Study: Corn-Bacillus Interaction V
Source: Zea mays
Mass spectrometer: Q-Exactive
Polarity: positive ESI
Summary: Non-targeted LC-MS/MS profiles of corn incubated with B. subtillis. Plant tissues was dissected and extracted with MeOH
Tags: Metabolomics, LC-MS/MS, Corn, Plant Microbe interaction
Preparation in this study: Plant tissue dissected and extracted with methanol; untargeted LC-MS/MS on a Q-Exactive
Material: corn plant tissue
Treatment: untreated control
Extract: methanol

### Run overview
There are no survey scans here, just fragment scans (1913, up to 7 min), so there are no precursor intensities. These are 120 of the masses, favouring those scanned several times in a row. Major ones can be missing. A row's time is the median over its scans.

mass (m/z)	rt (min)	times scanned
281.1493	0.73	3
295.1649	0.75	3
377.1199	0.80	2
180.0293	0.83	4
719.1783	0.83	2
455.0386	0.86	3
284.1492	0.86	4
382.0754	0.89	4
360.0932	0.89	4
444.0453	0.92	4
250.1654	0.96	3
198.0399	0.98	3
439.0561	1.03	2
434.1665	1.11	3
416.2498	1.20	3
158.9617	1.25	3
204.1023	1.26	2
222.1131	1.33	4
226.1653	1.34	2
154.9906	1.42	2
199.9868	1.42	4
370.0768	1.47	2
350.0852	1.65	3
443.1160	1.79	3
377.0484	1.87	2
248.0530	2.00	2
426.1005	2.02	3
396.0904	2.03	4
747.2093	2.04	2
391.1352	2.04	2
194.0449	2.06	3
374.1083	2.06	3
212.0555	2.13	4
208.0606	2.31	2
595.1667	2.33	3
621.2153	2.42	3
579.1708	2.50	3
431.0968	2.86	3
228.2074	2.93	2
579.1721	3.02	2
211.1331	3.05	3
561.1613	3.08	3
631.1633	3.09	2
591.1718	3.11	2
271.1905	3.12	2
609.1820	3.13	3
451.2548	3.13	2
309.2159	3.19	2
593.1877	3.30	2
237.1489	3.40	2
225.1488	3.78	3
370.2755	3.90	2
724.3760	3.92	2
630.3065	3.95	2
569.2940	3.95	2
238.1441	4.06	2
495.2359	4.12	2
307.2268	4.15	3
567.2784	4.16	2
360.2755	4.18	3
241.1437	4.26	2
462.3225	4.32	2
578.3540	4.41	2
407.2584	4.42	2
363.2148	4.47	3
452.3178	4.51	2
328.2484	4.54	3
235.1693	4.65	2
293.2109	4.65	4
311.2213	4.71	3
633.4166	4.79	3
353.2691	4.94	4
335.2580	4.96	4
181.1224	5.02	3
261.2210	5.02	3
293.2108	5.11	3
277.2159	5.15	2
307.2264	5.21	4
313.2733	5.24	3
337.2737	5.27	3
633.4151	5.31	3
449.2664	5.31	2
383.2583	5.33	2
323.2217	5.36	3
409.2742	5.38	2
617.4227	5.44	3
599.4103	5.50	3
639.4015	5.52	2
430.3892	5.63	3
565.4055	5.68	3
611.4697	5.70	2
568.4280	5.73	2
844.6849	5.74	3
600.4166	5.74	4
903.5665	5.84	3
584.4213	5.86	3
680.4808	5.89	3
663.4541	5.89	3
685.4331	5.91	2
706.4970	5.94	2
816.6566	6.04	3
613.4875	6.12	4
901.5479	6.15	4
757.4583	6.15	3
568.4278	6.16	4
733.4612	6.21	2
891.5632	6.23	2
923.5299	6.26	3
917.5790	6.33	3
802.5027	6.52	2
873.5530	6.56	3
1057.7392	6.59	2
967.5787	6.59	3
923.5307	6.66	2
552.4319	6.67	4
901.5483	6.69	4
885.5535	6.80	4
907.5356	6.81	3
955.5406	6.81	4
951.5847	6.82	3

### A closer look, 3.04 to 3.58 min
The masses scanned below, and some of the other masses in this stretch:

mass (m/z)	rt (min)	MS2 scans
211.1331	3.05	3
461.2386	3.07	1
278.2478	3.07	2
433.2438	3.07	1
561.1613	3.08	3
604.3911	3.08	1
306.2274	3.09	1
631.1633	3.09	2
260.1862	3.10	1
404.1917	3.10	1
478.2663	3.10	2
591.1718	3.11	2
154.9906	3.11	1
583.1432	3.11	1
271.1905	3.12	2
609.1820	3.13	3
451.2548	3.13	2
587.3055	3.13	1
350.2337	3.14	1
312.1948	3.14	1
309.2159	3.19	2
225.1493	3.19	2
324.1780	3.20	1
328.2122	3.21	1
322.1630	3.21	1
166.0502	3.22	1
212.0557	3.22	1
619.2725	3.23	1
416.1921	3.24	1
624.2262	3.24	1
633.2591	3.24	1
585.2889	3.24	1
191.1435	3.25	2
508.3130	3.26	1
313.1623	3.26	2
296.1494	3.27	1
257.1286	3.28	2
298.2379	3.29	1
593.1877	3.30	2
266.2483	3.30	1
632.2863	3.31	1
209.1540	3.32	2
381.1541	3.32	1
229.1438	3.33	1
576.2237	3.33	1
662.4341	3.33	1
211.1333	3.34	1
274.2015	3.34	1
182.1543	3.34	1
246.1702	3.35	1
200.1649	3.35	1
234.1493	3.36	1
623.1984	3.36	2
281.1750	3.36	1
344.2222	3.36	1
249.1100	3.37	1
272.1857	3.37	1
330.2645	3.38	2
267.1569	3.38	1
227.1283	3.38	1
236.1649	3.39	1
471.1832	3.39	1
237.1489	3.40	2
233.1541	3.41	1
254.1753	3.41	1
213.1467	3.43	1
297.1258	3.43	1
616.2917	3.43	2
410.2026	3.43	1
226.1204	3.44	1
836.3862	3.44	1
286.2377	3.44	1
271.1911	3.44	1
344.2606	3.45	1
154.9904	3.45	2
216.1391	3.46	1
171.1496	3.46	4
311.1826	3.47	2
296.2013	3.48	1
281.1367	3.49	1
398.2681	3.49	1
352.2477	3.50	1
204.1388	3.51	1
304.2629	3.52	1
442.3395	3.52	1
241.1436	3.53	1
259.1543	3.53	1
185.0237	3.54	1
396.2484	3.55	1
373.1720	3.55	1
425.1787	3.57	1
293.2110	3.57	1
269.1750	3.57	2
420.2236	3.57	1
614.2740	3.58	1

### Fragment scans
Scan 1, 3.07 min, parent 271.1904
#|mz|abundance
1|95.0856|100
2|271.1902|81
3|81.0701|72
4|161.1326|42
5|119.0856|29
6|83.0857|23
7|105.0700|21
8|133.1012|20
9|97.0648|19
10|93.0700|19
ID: Composition C15H27O4+; not identified further. Estimated probability 1.00.
Annotated peaks:
  81.0701 C6H9+
  83.0857 C6H11+
  93.0700 C7H9+
  95.0856 C7H11+
  97.0648 C6H9O+
  105.0700 C8H9+
  119.0856 C9H11+
  133.1012 C10H13+
  161.1326 C12H17+
  271.1902 precursor

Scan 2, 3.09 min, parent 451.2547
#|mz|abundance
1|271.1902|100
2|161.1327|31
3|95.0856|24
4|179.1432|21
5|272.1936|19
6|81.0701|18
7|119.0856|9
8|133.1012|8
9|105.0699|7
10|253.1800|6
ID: Ion C21H39O10+, likely [M+H]+ of C21H38O10; structure open. Estimated probability 0.98.
Annotated peaks:
  81.0701 C6H9+
  95.0856 C7H11+
  105.0699 C8H9+
  119.0856 C9H11+
  133.1012 C10H13+
  161.1327 C12H17+
  179.1432 C12H19O+
  253.1800 C15H25O3+
  271.1902 C15H27O4+

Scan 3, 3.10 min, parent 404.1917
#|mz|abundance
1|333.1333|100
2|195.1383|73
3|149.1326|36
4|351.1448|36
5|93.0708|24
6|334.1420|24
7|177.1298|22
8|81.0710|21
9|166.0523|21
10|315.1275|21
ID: Ion C18H30NO9+, likely [M+NH4]+ of C18H26O9; structure open. Estimated probability 0.90.
Annotated peaks:
  93.0708 C7H9+
  149.1326 C11H17+
  195.1383 C12H19O2+
  333.1333 C18H21O6+
  334.1420 C18H22O6+•
  351.1448 C18H23O7+ (2 H2O + NH3 lost)

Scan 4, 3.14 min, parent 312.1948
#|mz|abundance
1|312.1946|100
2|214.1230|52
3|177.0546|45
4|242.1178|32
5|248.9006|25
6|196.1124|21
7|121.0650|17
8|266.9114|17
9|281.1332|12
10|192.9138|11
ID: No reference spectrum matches. No formula scored well. Small ions: 121.0650 C8H9O+.

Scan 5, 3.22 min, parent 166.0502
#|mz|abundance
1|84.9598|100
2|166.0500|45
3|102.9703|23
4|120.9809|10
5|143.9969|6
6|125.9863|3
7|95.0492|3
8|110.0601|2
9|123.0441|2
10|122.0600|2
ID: Composition C8H8NO3+; not identified further. May be an in-source fragment. Some main peaks are unassigned, so the spectrum may be mixed.

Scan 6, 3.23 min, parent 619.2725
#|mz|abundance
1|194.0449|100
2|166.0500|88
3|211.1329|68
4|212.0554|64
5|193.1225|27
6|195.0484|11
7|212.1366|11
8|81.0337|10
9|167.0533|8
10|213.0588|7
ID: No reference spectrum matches. No formula scored well. Small ions: 81.0337 C5H5O+.

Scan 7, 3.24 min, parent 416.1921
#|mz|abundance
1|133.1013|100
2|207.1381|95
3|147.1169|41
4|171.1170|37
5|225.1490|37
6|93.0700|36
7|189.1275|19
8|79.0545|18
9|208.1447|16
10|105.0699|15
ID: Ion C19H30NO9+, likely [M+NH4]+ of C19H26O9; structure open. This scan alone may not settle the call. Estimated probability 0.90.
Annotated peaks:
  79.0545 C6H7+
  93.0700 C7H9+
  105.0699 C8H9+
  133.1013 C10H13+
  147.1169 C11H15+
  171.1170 C13H15+
  189.1275 C13H17O+
  207.1381 C13H19O2+
  208.1447 C13H20O2+•
  225.1490 C13H21O3+
Structure candidates for C19H26O9 [M+NH4]+, most likely first:
  CC(C)c1ccc(COC2OC(COC(=O)CC(=O)O)C(O)C(O)C2O)cc1 (in silico): 0.13
  none of these: 0.87

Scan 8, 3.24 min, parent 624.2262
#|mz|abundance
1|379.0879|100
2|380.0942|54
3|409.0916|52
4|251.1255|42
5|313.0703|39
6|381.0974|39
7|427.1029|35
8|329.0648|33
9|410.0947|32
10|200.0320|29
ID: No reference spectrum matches. No formula scored well.

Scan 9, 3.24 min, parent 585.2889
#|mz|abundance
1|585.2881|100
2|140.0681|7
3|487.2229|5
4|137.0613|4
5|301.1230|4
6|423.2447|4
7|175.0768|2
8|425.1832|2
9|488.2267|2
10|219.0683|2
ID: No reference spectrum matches. No formula scored well.

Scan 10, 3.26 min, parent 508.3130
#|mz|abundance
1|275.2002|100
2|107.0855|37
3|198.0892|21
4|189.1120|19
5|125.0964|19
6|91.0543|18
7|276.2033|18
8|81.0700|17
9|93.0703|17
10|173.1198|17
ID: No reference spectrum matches. No formula scored well. Small ions: 125.0964 C8H13O+, 107.0855 C8H11+, 93.0703 C7H9+, 91.0543 C7H7+, 81.0700 C6H9+. Possible markers: 91.0543 (benzyl or tropylium).

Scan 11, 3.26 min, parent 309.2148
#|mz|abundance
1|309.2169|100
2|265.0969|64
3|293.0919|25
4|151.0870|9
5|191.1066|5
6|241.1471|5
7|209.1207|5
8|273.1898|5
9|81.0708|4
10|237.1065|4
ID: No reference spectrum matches. No formula scored well. Small ions: 81.0708 C6H9+.

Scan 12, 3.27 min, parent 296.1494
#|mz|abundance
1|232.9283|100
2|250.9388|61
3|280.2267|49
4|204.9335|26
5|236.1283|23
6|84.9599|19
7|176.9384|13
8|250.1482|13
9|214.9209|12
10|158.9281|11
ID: Composition C15H22NO5+; not identified further. This scan alone may not settle the call. Some main peaks are unassigned, so the spectrum may be mixed.

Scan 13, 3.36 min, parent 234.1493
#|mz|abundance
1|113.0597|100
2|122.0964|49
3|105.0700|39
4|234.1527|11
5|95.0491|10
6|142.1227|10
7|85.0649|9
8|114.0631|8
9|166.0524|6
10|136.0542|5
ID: Composition C14H20NO2+; not identified further. Estimated probability 1.00.
Annotated peaks:
  85.0649 C5H9O+
  95.0491 C6H7O+
  105.0700 C8H9+
  113.0597 C6H9O2+
  122.0964 C8H12N+
  142.1227 C8H16NO+ (C6H4O lost)

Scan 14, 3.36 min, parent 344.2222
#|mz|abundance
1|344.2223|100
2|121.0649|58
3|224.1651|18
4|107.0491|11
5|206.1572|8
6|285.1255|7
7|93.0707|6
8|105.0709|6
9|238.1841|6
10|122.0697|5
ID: Tentative composition C21H30NO3+. This scan alone may not settle the call. Estimated probability 0.88.
Annotated peaks:
  93.0707 C7H9+
  105.0709 C8H9+
  107.0491 C7H7O+
  121.0649 C8H9O+
  224.1651 C13H22NO2+
  344.2223 precursor

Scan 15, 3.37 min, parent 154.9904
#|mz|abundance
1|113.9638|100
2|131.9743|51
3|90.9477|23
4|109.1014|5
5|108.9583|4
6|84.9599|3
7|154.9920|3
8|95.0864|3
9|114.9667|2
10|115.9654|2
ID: Likely inorganic or metal-containing ion. Estimated probability 0.80.

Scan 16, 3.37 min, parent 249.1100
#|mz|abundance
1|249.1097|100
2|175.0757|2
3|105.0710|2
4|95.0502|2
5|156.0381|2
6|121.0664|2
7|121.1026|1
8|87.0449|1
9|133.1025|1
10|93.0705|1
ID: Tentative composition C12H18NaO4+.

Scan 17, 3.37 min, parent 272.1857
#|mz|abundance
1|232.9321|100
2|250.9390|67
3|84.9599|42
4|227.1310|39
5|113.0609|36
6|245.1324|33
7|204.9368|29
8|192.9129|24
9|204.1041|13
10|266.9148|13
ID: Tentative composition C14H26NO4+. Some main peaks are unassigned, so the spectrum may be mixed.

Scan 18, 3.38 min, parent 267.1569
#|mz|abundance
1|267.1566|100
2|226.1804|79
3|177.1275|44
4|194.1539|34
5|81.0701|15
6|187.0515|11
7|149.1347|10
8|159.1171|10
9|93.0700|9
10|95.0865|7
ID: Tentative composition C13H24NaO4+.

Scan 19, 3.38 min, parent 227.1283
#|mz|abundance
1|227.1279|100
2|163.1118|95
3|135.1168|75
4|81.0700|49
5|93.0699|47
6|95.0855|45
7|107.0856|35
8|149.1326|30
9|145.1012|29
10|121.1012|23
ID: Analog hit: Dodecanedioic acid | O=C(O)CCCCCCCCCCC(=O)O | [M+H]+ | delta -4.0313 | -H4. (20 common, 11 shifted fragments) That gives C12H18O4 ([M+H]+). Treat the relationship as a lead only.
Annotated peaks:
  81.0700 C6H9+
  93.0699 C7H9+
  95.0855 C7H11+
  107.0856 C8H11+
  135.1168 C10H15+ (C2H4O4 lost)
  145.1012 C11H13+
  149.1326 C11H17+ (CH2O4 lost)
  163.1118 C11H15O+ (CH2O2 + H2O lost)
  227.1279 precursor

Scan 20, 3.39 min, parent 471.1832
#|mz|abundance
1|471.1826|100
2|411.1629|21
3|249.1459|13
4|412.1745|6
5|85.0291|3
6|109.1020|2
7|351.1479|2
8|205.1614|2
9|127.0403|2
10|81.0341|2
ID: Tentative composition C20H32NaO11+. This scan alone may not settle the call. Estimated probability 0.69.
Annotated peaks:
  81.0341 C5H5O+
  85.0291 C4H5O2+
  109.1020 C8H13+
  249.1459 C13H22NaO3+
  411.1629 C18H28NaO9+ (C2H4O2 lost)
  412.1745 C20H28O9+•
  471.1826 precursor

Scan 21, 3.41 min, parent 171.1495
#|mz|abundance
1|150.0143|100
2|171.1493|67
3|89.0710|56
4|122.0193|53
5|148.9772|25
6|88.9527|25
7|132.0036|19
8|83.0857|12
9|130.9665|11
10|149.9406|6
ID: Tentative composition C9H19N2O+. This spectrum alone may not be enough to confirm it. Some main peaks are unassigned, so the spectrum may be mixed.

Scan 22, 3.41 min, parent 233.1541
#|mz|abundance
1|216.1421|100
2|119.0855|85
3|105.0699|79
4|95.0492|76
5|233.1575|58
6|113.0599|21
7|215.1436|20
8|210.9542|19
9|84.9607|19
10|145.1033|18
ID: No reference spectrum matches. No formula scored well. Precursor loses H2O to 215.1436. Small ions: 119.0855 C9H11+, 113.0599 C6H9O2+, 105.0699 C8H9+.

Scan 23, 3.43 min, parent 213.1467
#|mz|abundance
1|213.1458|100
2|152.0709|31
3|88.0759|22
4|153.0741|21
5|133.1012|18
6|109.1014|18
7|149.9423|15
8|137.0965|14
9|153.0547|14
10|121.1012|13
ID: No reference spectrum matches. No formula scored well. Small ions: 137.0965 C9H13O+.

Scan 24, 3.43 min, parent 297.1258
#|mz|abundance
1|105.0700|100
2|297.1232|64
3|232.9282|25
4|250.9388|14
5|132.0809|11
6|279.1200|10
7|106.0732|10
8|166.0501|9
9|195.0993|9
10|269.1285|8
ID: Ion C17H17N2O3+, likely [M+H]+ of C17H16N2O3; structure open. Estimated probability 0.72.
Annotated peaks:
  105.0700 C8H9+
  132.0809 C9H10N+
  166.0501 C8H8NO3+
  269.1285 C16H17N2O2+ (CO lost)
  297.1232 precursor

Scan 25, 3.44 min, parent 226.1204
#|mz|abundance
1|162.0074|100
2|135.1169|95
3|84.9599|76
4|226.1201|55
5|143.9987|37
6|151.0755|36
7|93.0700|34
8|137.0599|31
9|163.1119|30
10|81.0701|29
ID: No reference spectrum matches. No formula scored well. Small ions: 135.1169 C10H15+, 93.0700 C7H9+, 81.0701 C6H9+.

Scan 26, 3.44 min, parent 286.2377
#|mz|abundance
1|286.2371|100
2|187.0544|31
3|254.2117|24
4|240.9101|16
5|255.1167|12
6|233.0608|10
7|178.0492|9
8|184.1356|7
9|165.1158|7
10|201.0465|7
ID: Tentative composition C16H32NO3+. May be an in-source fragment.

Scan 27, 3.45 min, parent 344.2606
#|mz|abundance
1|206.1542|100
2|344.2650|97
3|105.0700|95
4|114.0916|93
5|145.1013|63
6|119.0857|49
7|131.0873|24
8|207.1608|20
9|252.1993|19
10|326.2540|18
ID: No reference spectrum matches. Formula candidates: C22H34NO2+ 0.24. Small ions: 145.1013 C11H13+, 119.0857 C9H11+, 114.0916 C6H12NO+, 105.0700 C8H9+.

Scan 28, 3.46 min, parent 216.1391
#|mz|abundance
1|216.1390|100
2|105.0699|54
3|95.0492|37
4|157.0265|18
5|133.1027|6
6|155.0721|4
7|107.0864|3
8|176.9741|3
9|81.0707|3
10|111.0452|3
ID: Tentative composition C14H18NO+. Estimated probability 0.69.
Annotated peaks:
  81.0707 C6H9+
  95.0492 C6H7O+
  105.0699 C8H9+
  107.0864 C8H11+
  216.1390 precursor

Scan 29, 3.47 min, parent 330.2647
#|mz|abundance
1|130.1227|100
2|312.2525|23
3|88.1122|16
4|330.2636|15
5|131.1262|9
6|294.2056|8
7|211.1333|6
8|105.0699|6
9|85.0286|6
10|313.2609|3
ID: Tentative composition C18H36NO4+. Estimated probability 0.60.
Annotated peaks:
  85.0286 C4H5O2+
  88.1122 C5H14N+
  105.0699 C8H9+
  130.1227 C7H16NO+
  312.2525 C18H34NO3+ (H2O lost)
  330.2636 precursor

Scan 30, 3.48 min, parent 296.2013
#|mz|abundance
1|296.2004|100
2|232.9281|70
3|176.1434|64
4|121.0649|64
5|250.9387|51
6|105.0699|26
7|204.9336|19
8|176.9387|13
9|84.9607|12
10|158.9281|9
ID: Tentative composition C20H26NO+.

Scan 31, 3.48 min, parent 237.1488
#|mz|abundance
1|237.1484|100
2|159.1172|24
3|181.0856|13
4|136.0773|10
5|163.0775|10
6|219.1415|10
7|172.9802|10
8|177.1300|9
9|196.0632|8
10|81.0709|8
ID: Ion C14H21O3+, likely [M+H]+ of C14H20O3; structure open.

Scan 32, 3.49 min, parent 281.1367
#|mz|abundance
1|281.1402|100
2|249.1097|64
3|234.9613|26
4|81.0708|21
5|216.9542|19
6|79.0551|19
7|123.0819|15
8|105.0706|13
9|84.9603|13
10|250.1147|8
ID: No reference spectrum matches. No formula scored well. Precursor loses CH4O to 249.1097. Small ions: 105.0706 C8H9+, 81.0708 C6H9+, 79.0551 C6H7+.

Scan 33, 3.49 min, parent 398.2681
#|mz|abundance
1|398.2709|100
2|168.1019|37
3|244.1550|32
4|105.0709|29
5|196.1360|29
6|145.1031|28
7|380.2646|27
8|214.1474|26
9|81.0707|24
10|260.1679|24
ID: Tentative composition C25H36NO3+. This scan alone may not settle the call.

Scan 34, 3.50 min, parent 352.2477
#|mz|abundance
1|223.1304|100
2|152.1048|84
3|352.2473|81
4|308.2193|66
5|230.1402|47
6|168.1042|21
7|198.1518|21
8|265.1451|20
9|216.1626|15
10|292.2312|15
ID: Composition C20H34NO4+; not identified further. This scan alone may not settle the call. Some main peaks are unassigned, so the spectrum may be mixed.

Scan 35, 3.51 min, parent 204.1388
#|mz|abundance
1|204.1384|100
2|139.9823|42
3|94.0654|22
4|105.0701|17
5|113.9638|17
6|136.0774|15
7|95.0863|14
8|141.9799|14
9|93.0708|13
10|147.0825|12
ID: Tentative composition C13H18NO+. Another ion of the same compound would help confirm this.

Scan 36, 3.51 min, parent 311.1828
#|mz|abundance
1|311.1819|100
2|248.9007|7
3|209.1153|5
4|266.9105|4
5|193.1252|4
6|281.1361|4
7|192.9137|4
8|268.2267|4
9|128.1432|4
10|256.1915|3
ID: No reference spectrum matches. No formula scored well. Small ions: 128.1432 C8H18N+.

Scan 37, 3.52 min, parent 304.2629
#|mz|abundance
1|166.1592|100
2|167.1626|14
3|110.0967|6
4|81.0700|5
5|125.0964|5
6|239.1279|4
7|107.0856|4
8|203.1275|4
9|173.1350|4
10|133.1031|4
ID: Tentative composition C20H34NO+. This scan alone may not settle the call. Estimated probability 0.51.
Annotated peaks:
  81.0700 C6H9+
  110.0967 C7H12N+
  125.0964 C8H13O+
  166.1592 C11H20N+

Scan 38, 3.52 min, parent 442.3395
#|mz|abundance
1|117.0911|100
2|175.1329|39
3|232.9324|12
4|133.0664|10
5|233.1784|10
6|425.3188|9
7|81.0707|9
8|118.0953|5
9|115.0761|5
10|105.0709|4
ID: [M+NH4]+ of C21H44O8, probably PPG (7), CC(O)COC(C)COC(C)COC(C)COC(C)COC(C)COC(C)CO. Estimated probability 0.73. Likely class: Organooxygen compounds.
Annotated peaks:
  81.0707 C6H9+
  105.0709 C8H9+
  115.0761 C6H11O2+
  117.0911 C6H13O2+
  175.1329 C9H19O3+
Structure candidates for C21H44O8 [M+NH4]+, most likely first:
  PPG (7), CC(O)COC(C)COC(C)COC(C)COC(C)COC(C)COC(C)CO: 0.73
  CC(O)COCC(C)OCC(C)OCC(C)OCC(C)OCC(C)OCC(C)O: 0.04
  none of these: 0.23

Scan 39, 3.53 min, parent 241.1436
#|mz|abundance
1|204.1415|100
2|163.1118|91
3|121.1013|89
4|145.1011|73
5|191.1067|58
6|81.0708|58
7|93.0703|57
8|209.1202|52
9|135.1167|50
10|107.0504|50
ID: Ion C13H21O4+, likely [M+H]+ of C13H20O4; structure open. Estimated probability 0.82.
Annotated peaks:
  81.0708 C6H9+
  93.0703 C7H9+
  135.1167 C10H15+
  145.1011 C11H13+
  163.1118 C11H15O+ (C2H6O3 lost)
  191.1067 C12H15O2+
Structure candidates for C13H20O4 [M+H]+, most likely first:
  methyl 7-(3-hydroxy-5-oxocyclopenten-1-yl)heptanoate, COC(=O)CCCCCCC1=CC(O)CC1=O: 0.18
  methyl 7-(3-oxo-6-oxabicyclo[3.1.0]hexan-2-yl)heptanoate, COC(=O)CCCCCCC1C(=O)CC2OC21: 0.03
  none of these: 0.79

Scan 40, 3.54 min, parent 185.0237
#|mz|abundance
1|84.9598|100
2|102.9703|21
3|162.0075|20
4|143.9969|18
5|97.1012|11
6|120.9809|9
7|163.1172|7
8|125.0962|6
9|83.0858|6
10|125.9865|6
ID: Probably not a sample metabolite as such: calcium adduct ion, CaC5H9N2O3+. Estimated probability 0.93.

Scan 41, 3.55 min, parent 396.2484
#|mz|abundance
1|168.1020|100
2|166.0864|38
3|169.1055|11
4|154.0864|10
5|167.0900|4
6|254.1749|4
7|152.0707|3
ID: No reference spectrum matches. Formula candidates: C20H34N3O5+ 0.08.

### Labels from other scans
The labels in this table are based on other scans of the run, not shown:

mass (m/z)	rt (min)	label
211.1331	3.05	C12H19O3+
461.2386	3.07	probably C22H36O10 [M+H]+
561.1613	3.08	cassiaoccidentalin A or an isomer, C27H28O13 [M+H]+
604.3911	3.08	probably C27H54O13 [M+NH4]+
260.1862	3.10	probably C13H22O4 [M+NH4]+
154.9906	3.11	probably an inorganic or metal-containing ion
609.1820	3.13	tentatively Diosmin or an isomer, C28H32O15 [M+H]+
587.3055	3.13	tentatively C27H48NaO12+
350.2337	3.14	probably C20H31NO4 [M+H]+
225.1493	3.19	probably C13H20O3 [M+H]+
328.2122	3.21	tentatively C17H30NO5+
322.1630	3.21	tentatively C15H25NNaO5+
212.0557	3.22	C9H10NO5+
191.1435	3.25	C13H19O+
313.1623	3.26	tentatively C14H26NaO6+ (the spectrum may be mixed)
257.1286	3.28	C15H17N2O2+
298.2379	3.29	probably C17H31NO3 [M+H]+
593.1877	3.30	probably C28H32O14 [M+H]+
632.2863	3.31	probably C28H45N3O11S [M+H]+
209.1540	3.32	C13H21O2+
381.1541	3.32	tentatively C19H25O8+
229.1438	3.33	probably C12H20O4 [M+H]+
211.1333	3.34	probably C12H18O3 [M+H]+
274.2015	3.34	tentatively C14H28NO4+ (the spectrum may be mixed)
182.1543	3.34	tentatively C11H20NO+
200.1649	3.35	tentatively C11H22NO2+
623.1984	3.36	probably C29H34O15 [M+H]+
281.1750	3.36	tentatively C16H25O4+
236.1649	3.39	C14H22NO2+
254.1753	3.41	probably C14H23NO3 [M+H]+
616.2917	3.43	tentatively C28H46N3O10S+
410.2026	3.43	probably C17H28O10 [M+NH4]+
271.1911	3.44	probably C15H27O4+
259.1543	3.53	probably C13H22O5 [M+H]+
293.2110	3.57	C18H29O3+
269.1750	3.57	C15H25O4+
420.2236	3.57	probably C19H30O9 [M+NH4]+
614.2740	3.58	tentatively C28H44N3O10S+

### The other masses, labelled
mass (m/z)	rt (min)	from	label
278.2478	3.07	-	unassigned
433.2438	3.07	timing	probably [M+H-H2O]+ of the molecule that gives 451.2548 (C21H38O10)
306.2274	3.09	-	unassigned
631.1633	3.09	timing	probably [M+Na]+ of the molecule that gives 609.1820 (tentatively Diosmin or an isomer)
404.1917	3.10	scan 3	probably C18H26O9 [M+NH4]+
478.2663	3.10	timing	probably [M+NH4]+ of the molecule that gives 461.2386 (C22H36O10)
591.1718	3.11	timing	probably [M+H-H2O]+ of the molecule that gives 609.1820 (tentatively Diosmin or an isomer)
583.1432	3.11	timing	probably [M+Na]+ of the molecule that gives 561.1613 (cassiaoccidentalin A or an isomer)
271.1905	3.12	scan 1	C15H27O4+
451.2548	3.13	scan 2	probably C21H38O10 [M+H]+
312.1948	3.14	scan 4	unassigned
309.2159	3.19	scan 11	unassigned
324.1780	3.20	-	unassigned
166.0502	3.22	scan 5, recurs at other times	probably C8H8NO3+ (the spectrum may be mixed) (perhaps background, or a peak's tail)
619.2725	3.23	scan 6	unassigned
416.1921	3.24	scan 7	probably C19H26O9 [M+NH4]+
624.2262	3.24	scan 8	unassigned
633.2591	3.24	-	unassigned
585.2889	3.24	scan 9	unassigned
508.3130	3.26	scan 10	unassigned
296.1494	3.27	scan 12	probably C15H22NO5+ (the spectrum may be mixed)
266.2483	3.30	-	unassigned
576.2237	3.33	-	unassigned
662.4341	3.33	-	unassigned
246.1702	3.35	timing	probably [M+NH4]+ of the molecule that gives 229.1438 (C12H20O4)
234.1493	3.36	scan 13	C14H20NO2+
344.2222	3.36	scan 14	tentatively C21H30NO3+
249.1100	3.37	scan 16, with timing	probably [M+Na]+ of the molecule that gives 227.1283 (C12H18O4)
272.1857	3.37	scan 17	tentatively C14H26NO4+ (the spectrum may be mixed)
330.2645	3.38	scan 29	tentatively C18H36NO4+
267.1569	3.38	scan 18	tentatively C13H24NaO4+
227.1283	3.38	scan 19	probably C12H18O4 [M+H]+
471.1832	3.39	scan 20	tentatively C20H32NaO11+
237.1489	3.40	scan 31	probably C14H20O3 [M+H]+
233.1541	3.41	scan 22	unassigned
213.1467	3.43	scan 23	unassigned
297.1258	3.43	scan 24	probably C17H16N2O3 [M+H]+
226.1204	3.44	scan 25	unassigned
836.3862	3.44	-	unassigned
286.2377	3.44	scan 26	tentatively C16H32NO3+
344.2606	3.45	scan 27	unassigned
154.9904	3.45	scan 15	probably an inorganic or metal-containing ion
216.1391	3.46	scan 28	tentatively C14H18NO+
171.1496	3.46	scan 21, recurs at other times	tentatively C9H19N2O+ (the spectrum may be mixed) (perhaps background, or a peak's tail)
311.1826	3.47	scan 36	unassigned
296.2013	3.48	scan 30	tentatively C20H26NO+
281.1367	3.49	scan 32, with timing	probably [M+Na]+ of the molecule that gives 259.1543 (C13H22O5)
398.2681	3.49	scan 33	tentatively C25H36NO3+
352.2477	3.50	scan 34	probably C20H34NO4+ (the spectrum may be mixed)
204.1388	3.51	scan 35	tentatively C13H18NO+
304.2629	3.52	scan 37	tentatively C20H34NO+
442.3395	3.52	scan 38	likely PPG (7), C21H44O8 [M+NH4]+, usually a lab contaminant
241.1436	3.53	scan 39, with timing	probably [M+H-H2O]+ of the molecule that gives 259.1543 (C13H22O5)
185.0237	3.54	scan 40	probably a calcium adduct ion
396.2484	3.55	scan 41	unassigned
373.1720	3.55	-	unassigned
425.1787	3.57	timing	probably [M+Na]+ of the molecule that gives 420.2236 (C19H30O9)

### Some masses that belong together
- At 3.07 min, 2 masses probably come from one molecule, C22H36O10: 461.2386 [M+H]+ and 478.2663 [M+NH4]+.
- At 3.08 min, 2 masses probably come from one molecule, cassiaoccidentalin A or an isomer (C27H28O13): 561.1613 [M+H]+ and 583.1432 [M+Na]+.
- At 3.13 min, 3 masses probably come from one molecule, tentatively Diosmin or an isomer (C28H32O15): 609.1820 [M+H]+, 631.1633 [M+Na]+ and 591.1718 [M+H-H2O]+.
- At 3.13 min, 2 masses probably come from one molecule, C21H38O10: 451.2548 [M+H]+ and 433.2438 [M+H-H2O]+.
- At 3.33 min, 2 masses probably come from one molecule, C12H20O4: 229.1438 [M+H]+ and 246.1702 [M+NH4]+.
- At 3.38 min, 2 masses probably come from one molecule, C12H18O4: 227.1283 [M+H]+ and 249.1100 [M+Na]+.
- At 3.53 min, 3 masses probably come from one molecule, C13H22O5: 259.1543 [M+H]+, 281.1367 [M+Na]+ and 241.1436 [M+H-H2O]+.
- At 3.57 min, 2 masses probably come from one molecule, C19H30O9: 420.2236 [M+NH4]+ and 425.1787 [M+Na]+.